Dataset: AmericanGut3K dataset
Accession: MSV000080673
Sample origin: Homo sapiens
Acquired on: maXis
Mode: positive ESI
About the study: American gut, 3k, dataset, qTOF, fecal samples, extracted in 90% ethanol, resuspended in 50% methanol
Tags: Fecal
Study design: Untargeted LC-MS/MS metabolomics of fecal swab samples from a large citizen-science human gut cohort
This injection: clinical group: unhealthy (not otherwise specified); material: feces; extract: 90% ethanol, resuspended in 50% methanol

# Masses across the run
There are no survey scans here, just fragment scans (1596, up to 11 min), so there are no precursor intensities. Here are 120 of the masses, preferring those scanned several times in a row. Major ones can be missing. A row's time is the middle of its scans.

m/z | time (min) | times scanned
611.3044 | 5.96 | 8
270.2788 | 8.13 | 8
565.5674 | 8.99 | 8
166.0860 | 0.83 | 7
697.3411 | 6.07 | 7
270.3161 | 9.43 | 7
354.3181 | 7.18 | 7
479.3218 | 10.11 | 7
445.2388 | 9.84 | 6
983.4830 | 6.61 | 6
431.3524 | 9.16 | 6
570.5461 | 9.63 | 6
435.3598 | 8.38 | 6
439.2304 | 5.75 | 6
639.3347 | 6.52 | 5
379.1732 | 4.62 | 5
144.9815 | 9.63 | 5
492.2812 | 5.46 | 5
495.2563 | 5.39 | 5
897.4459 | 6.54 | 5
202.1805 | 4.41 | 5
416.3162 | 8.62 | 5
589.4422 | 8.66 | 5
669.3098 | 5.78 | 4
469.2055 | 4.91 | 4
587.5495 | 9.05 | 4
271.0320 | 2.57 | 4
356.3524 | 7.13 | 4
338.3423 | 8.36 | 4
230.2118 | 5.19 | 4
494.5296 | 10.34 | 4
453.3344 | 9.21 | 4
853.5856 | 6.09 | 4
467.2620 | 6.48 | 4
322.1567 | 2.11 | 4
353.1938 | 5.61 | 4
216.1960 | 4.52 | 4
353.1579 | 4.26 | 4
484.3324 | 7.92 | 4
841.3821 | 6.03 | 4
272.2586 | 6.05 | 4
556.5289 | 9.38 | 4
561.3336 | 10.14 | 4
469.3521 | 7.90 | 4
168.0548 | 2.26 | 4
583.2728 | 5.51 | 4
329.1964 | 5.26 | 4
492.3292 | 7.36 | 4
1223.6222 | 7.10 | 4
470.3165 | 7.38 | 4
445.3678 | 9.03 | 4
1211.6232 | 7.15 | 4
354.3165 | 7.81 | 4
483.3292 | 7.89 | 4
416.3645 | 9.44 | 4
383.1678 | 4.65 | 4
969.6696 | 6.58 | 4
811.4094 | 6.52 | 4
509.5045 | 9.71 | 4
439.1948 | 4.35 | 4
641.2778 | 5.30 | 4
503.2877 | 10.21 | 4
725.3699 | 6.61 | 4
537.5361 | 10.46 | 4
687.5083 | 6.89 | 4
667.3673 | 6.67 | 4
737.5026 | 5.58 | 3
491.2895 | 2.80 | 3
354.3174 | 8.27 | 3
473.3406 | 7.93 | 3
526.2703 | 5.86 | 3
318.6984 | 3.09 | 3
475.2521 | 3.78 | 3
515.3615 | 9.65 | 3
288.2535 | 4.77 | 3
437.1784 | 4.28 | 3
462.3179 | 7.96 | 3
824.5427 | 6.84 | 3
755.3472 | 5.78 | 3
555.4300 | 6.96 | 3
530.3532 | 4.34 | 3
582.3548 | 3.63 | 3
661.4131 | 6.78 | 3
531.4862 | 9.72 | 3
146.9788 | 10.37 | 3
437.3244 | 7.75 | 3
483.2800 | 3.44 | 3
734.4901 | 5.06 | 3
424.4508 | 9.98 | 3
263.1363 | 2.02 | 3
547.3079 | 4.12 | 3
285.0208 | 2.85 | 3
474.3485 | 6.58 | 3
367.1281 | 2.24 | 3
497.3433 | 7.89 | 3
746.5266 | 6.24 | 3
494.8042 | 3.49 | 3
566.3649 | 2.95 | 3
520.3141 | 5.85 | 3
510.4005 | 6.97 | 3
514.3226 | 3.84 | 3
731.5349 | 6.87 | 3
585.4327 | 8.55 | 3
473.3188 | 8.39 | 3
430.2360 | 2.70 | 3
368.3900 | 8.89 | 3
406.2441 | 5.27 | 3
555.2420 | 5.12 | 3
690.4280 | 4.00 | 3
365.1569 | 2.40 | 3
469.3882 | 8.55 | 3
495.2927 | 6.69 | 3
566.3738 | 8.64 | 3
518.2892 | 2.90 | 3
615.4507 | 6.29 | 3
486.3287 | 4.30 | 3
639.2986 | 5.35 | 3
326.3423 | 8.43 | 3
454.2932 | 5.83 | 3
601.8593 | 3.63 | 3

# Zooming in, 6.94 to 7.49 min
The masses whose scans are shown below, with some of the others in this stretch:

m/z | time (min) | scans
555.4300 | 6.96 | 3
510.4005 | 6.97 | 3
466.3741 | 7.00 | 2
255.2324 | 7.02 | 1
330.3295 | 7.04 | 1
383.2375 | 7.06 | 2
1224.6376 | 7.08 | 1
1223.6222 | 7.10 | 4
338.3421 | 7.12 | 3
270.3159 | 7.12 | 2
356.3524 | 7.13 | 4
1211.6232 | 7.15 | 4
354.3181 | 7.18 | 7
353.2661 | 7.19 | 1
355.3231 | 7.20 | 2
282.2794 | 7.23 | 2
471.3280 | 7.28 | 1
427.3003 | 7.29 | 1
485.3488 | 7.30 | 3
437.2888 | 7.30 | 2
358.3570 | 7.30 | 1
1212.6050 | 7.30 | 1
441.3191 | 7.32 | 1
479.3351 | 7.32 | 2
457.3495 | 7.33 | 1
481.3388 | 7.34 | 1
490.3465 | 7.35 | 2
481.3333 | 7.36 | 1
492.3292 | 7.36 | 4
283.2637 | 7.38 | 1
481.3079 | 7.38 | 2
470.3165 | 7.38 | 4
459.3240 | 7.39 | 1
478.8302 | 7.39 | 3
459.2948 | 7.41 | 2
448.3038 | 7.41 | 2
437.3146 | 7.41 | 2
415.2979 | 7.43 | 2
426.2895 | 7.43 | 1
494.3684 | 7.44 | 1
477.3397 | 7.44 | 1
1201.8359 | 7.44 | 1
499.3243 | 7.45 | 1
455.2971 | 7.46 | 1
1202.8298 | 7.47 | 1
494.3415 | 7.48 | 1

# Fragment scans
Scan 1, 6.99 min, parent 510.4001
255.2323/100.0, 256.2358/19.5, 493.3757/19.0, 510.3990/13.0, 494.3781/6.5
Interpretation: Tentatively CCCCCCCCCCCCCC(=O)OCCOCCOCCOCCOCCOCCO or a related isomer (C26H52O8, [M+NH4]+). Class: Fatty Acyls.
Fragment ions: 255.2323 = C16H31O2+; 510.3990 = C26H56NO8+ (precursor)

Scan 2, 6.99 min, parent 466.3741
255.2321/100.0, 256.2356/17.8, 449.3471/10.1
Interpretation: Tentatively CCCCCCCCCCCCCC(=O)OCCOCCOCCOCCOCCO or a related isomer (C24H48O7, [M+NH4]+). Class: Fatty Acyls.
Fragment ions: 255.2321 = C16H31O2+; 449.3471 = C24H49O7+ loss of NH3

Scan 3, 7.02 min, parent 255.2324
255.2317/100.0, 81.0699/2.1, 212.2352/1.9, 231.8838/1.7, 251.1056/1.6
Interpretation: Best ion formula, uncertain: C16H31O2+.

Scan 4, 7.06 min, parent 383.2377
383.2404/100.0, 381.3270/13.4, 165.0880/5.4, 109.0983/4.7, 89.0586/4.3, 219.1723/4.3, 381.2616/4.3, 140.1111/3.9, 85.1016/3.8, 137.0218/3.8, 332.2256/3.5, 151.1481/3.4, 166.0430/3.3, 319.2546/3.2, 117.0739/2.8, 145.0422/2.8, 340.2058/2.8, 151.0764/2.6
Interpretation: By mass alone: 151.1481 C11H19+, 89.0586 C4H9O2+, 85.1016 C6H13+. Commonly read as 89.0586 (polyethylene glycol unit), though other structures fit. No formula scored well. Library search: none.

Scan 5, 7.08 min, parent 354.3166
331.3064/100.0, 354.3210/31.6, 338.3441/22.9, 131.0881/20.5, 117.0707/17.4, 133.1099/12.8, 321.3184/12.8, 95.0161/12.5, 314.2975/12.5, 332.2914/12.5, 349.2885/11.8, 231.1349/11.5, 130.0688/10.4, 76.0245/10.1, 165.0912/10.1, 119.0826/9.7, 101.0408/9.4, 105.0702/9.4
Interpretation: By mass alone: 105.0702 C8H9+. No formula scored well. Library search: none.

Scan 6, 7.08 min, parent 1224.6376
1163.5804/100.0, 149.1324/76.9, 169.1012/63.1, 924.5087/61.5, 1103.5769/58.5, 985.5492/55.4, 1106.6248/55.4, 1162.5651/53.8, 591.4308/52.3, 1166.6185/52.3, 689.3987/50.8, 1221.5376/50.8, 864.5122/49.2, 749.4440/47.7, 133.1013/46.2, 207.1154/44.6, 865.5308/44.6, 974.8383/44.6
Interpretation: Best ion formula, uncertain: C58H98NO26+.
Fragment ions: 133.1013 = C10H13+; 149.1324 = C11H17+; 169.1012 = C13H13+; 207.1154 = C16H15+; 749.4440 = C41H65O12+; 924.5087 = C44H78NO19+; 985.5492 = C46H83NO21+•; 1103.5769 = C51H91O25+ loss of C7H7NO; 1162.5651 = C55H88NO25+; 1163.5804 = C56H91O25+ loss of C2H7NO

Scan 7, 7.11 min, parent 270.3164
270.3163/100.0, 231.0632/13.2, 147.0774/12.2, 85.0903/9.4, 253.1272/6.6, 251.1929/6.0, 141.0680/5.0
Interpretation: Best ion formula, uncertain: C18H40N+.

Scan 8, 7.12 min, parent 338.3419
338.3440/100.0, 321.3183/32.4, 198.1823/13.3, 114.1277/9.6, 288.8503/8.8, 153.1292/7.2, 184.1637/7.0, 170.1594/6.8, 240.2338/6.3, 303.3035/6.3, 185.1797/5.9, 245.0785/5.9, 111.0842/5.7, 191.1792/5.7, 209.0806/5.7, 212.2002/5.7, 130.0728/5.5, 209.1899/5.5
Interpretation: Precursor loses H2O + NH3 to 303.3035. By mass alone: 114.1277 C7H16N+. No formula scored well. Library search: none.

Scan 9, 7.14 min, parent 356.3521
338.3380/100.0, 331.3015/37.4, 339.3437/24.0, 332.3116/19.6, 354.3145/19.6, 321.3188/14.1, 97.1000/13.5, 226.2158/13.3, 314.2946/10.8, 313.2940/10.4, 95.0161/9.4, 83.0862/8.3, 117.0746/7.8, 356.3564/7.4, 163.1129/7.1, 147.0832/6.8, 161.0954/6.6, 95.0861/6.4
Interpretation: Likely formula C22H45NO2 ([M+H]+, ion C22H46NO2+).

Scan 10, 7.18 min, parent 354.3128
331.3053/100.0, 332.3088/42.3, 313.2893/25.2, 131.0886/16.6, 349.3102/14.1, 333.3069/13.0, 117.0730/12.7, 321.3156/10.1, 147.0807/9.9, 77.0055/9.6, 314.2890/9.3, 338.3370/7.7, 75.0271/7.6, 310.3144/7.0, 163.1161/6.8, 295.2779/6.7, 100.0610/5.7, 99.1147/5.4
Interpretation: Best ion formula, uncertain: C23H41NNa+. Another ion of the same compound would help confirm this. Some main peaks are unassigned, so the spectrum may be mixed.

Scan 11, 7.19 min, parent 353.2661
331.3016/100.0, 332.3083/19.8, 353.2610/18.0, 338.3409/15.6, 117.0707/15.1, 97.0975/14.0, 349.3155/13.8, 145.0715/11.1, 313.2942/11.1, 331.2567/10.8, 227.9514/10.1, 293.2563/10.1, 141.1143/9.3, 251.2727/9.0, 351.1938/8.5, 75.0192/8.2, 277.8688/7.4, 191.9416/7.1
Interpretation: Best ion formula, uncertain: C19H38NaO4+. Another ion of the same compound would help confirm this. Some main peaks are unassigned, so the spectrum may be mixed.

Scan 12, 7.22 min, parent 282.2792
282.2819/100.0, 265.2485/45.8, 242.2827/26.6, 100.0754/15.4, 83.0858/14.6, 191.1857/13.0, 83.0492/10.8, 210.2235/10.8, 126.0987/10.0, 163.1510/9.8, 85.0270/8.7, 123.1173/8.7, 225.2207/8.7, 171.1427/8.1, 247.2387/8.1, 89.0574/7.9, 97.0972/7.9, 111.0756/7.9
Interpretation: By mass alone: 123.1173 C9H15+, 83.0858 C6H11+, 83.0492 C5H7O+. No formula scored well. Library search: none.

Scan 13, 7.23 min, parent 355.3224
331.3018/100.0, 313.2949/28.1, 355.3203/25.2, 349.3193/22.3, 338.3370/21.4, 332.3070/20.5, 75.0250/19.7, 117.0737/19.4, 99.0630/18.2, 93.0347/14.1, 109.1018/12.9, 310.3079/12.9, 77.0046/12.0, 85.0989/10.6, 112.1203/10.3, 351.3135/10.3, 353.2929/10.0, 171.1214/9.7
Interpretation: Best ion formula, uncertain: C22H43O3+. This scan alone may not settle the call. Some main peaks are unassigned, so the spectrum may be mixed.

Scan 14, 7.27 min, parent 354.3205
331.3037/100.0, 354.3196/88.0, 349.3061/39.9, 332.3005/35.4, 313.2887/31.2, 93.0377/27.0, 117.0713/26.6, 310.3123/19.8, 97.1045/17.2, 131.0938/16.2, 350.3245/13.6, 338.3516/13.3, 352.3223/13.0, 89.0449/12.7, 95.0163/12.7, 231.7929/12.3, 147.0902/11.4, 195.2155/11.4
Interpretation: No formula scored well. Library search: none.

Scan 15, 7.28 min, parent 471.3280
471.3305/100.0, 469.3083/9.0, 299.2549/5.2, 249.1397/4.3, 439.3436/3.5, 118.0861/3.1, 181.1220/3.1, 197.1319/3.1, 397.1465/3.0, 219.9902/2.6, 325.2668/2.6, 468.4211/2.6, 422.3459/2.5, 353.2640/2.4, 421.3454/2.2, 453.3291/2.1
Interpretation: Best ion formula, uncertain: C24H48NaO7+. Another ion of the same compound would help confirm this.

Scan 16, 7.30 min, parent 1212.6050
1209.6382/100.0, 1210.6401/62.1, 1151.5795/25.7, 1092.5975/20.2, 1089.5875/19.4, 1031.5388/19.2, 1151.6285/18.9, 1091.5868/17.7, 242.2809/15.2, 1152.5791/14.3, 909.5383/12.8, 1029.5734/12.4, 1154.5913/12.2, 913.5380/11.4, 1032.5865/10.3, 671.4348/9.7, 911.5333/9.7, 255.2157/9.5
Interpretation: Best ion formula, uncertain: C59H82N13O15+.

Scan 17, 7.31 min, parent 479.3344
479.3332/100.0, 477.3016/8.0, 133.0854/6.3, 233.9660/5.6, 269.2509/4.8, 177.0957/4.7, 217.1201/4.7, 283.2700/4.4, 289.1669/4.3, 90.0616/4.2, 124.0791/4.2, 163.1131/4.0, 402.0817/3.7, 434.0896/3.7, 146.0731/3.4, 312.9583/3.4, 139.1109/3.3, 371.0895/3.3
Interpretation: Best ion formula, uncertain: C28H47O6+. This scan alone may not settle the call.

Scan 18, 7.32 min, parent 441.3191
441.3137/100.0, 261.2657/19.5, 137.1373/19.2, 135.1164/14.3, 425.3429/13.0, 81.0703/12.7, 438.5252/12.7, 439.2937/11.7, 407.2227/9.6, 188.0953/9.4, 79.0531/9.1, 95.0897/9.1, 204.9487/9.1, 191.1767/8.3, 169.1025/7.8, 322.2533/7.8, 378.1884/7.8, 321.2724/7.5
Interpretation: By mass alone: 135.1164 C10H15+, 81.0703 C6H9+. No formula scored well. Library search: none.

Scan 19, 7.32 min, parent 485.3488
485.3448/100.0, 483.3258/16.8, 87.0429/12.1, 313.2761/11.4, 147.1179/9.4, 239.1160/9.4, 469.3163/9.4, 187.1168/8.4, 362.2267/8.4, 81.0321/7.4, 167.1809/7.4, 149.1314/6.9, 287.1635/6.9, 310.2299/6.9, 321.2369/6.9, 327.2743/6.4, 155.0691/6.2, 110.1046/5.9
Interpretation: Best ion formula, uncertain: C27H49O7+. This scan alone may not settle the call.

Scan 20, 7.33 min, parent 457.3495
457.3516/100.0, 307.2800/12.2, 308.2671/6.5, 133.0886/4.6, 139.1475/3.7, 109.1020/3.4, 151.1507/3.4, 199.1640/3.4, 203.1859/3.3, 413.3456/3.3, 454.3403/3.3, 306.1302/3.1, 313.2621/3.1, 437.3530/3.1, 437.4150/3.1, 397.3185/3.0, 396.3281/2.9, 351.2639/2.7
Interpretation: Best ion formula, uncertain: C26H49O6+. This scan alone may not settle the call.

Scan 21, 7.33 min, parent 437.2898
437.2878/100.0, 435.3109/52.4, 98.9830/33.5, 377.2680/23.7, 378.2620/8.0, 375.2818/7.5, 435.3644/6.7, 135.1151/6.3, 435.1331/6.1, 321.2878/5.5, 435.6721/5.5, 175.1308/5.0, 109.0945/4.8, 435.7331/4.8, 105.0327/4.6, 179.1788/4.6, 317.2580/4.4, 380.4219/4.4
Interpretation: Precursor loses C2H4O2 to 377.2680. No formula scored well. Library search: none.

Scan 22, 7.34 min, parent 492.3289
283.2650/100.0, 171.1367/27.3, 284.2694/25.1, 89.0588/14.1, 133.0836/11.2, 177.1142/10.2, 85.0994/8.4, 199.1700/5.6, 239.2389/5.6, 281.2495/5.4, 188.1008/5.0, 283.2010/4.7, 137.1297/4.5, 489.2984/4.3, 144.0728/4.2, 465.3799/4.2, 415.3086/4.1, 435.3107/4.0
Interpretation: Best ion formula, uncertain: C28H46NO6+. This scan alone may not settle the call.

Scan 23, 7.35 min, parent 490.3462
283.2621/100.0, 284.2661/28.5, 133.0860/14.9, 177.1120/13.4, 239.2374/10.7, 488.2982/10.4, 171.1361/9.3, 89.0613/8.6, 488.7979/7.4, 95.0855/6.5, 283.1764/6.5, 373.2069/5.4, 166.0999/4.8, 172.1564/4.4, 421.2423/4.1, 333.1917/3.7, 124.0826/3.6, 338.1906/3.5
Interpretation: By mass alone: 133.0860 C6H13O3+, 95.0855 C7H11+. No formula scored well. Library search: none.

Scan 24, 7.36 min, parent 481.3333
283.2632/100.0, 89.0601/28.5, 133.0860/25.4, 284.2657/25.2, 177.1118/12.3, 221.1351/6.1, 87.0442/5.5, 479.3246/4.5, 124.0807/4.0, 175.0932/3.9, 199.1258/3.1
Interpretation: By mass alone: 133.0860 C6H13O3+, 89.0601 C4H9O2+, 87.0442 C4H7O2+. Commonly read as 133.0860 (polyethylene glycol unit), 89.0601 (polyethylene glycol unit), though other structures fit. No formula scored well. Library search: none.

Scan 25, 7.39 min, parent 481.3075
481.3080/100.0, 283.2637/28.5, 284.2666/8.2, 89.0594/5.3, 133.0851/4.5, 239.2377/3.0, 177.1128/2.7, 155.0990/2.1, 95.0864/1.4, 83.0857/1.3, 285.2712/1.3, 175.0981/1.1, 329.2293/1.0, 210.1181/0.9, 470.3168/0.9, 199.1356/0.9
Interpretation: Best ion formula, uncertain: C29H46KO3+. Another ion of the same compound would help confirm this.
Fragment ions: 83.0857 = C6H11+; 239.2377 = C16H31O+; 283.2637 = C18H35O2+ loss of C11H11KO; 481.3080 = C29H46KO3+ (precursor)

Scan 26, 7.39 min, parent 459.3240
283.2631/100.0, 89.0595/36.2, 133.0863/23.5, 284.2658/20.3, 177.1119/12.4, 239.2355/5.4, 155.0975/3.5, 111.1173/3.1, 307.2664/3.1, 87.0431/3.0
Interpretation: Best ion formula, uncertain: C27H43N2O4+. This scan alone may not settle the call.
Fragment ions: 239.2355 = C16H31O+; 283.2631 = C18H35O2+ loss of C9H8N2O2

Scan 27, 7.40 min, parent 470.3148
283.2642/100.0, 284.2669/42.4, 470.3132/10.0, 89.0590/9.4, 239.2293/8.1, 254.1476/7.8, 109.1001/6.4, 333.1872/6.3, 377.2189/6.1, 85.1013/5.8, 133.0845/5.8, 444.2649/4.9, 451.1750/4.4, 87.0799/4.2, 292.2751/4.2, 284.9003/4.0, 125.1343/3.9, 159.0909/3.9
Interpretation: By mass alone: 109.1001 C8H13+, 89.0590 C4H9O2+, 85.1013 C6H13+. No formula scored well. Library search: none.

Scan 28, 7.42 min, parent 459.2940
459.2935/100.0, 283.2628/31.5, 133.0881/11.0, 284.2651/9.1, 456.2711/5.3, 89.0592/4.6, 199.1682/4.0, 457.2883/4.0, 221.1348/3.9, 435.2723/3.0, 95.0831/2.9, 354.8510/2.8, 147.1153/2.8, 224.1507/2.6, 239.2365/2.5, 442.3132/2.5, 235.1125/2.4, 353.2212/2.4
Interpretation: Best ion formula, uncertain: C24H43O8+. This scan alone may not settle the call.
Fragment ions: 89.0592 = C4H9O2+; 199.1682 = C12H23O2+; 235.1125 = C17H15O+; 239.2365 = C16H31O+; 283.2628 = C18H35O2+ loss of C6H8O6

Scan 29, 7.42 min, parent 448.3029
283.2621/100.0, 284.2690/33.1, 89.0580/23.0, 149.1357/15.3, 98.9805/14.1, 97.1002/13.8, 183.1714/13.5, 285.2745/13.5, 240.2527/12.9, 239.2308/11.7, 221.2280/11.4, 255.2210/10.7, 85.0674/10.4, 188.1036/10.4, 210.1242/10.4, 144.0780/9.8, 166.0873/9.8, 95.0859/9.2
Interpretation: Best ion formula, uncertain: C26H42NO5+. This scan alone may not settle the call.
Fragment ions: 95.0859 = C7H11+; 97.1002 = C7H13+; 210.1242 = C12H18O3+•; 283.2621 = C18H35O2+ loss of C8H7NO3

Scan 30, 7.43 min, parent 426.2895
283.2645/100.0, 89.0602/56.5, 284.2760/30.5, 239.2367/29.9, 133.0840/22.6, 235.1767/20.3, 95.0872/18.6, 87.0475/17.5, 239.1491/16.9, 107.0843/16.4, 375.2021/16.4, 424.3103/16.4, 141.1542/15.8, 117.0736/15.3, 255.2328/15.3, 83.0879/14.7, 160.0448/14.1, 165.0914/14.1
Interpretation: By mass alone: 89.0602 C4H9O2+. Commonly read as 89.0602 (polyethylene glycol unit), though other structures fit. No formula scored well. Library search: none.

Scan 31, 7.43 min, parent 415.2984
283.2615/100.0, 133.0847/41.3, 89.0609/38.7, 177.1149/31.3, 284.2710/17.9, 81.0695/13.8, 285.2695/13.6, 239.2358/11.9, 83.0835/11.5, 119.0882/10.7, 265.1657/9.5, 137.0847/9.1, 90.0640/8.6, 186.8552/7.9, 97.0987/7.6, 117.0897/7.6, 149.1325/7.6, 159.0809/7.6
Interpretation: By mass alone: 149.1325 C11H17+, 81.0695 C6H9+. No formula scored well. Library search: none.

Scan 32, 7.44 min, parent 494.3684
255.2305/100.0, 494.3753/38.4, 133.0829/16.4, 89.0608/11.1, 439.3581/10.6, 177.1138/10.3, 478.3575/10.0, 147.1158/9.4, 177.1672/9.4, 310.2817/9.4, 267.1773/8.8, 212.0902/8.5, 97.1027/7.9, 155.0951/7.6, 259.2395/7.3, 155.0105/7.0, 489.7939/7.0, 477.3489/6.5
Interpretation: Best ion formula, uncertain: C29H52NO3S+. This scan alone may not settle the call.
Fragment ions: 147.1158 = C11H15+; 255.2305 = C16H31O2+; 267.1773 = C16H27OS+; 439.3581 = C27H51O2S+ loss of C2HNO

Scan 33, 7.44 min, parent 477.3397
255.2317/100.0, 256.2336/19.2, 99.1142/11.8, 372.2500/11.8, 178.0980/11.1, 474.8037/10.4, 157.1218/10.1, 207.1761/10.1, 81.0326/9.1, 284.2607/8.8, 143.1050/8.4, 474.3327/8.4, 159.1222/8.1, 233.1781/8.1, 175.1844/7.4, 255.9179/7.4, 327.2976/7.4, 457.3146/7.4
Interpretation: Best ion formula, uncertain: C29H49O3S+. Another ion of the same compound would help confirm this.
Fragment ions: 81.0326 = C5H5O+; 157.1218 = C9H17O2+; 178.0980 = C11H14O2+•; 255.2317 = C16H31O2+

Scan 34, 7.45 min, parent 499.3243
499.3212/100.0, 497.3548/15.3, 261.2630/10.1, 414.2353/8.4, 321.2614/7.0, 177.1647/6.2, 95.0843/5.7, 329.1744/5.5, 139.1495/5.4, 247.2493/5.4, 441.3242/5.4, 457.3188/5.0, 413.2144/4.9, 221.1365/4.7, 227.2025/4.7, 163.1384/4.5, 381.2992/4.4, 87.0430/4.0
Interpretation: By mass alone: 87.0430 C4H7O2+. No formula scored well. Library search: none.

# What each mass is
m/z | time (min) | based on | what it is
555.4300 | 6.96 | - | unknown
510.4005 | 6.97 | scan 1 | tentatively CCCCCCCCCCCCCC(=O)OCCOCCOCCOCCOCCOCCO or an isomer, C26H52O8 [M+NH4]+, usually a lab contaminant
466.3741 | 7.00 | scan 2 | tentatively CCCCCCCCCCCCCC(=O)OCCOCCOCCOCCOCCO or an isomer, C24H48O7 [M+NH4]+, usually a lab contaminant
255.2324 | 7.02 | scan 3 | tentatively C16H31O2+
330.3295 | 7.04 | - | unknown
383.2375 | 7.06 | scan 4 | unknown
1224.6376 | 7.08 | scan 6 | tentatively C58H98NO26+
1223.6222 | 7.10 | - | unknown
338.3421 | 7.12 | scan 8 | unknown
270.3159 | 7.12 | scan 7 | tentatively C18H40N+
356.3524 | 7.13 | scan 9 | probably C22H45NO2 [M+H]+
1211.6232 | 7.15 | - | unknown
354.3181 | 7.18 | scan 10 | tentatively C23H41NNa+ (the spectrum may be mixed)
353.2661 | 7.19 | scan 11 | tentatively C19H38NaO4+ (the spectrum may be mixed)
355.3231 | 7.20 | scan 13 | tentatively C22H43O3+ (the spectrum may be mixed)
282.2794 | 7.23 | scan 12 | unknown
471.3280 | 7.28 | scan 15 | tentatively C24H48NaO7+
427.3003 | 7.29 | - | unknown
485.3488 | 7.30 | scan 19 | tentatively C27H49O7+
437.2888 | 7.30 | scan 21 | unknown
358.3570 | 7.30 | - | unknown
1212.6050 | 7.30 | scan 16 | tentatively C59H82N13O15+
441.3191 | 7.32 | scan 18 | unknown
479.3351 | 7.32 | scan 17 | tentatively C28H47O6+
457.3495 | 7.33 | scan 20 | tentatively C26H49O6+
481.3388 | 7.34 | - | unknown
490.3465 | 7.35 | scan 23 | unknown
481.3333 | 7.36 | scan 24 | unknown
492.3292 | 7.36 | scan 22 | tentatively C28H46NO6+
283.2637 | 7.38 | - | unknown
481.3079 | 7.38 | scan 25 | tentatively C29H46KO3+
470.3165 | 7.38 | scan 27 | unknown
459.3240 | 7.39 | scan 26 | tentatively C27H43N2O4+
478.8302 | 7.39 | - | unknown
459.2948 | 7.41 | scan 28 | tentatively C24H43O8+
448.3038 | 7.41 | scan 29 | tentatively C26H42NO5+
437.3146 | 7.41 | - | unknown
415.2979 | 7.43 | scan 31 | unknown
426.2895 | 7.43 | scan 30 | unknown
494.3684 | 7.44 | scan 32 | tentatively C29H52NO3S+
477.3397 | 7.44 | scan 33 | tentatively C29H49O3S+
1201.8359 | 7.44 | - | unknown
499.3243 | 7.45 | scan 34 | unknown
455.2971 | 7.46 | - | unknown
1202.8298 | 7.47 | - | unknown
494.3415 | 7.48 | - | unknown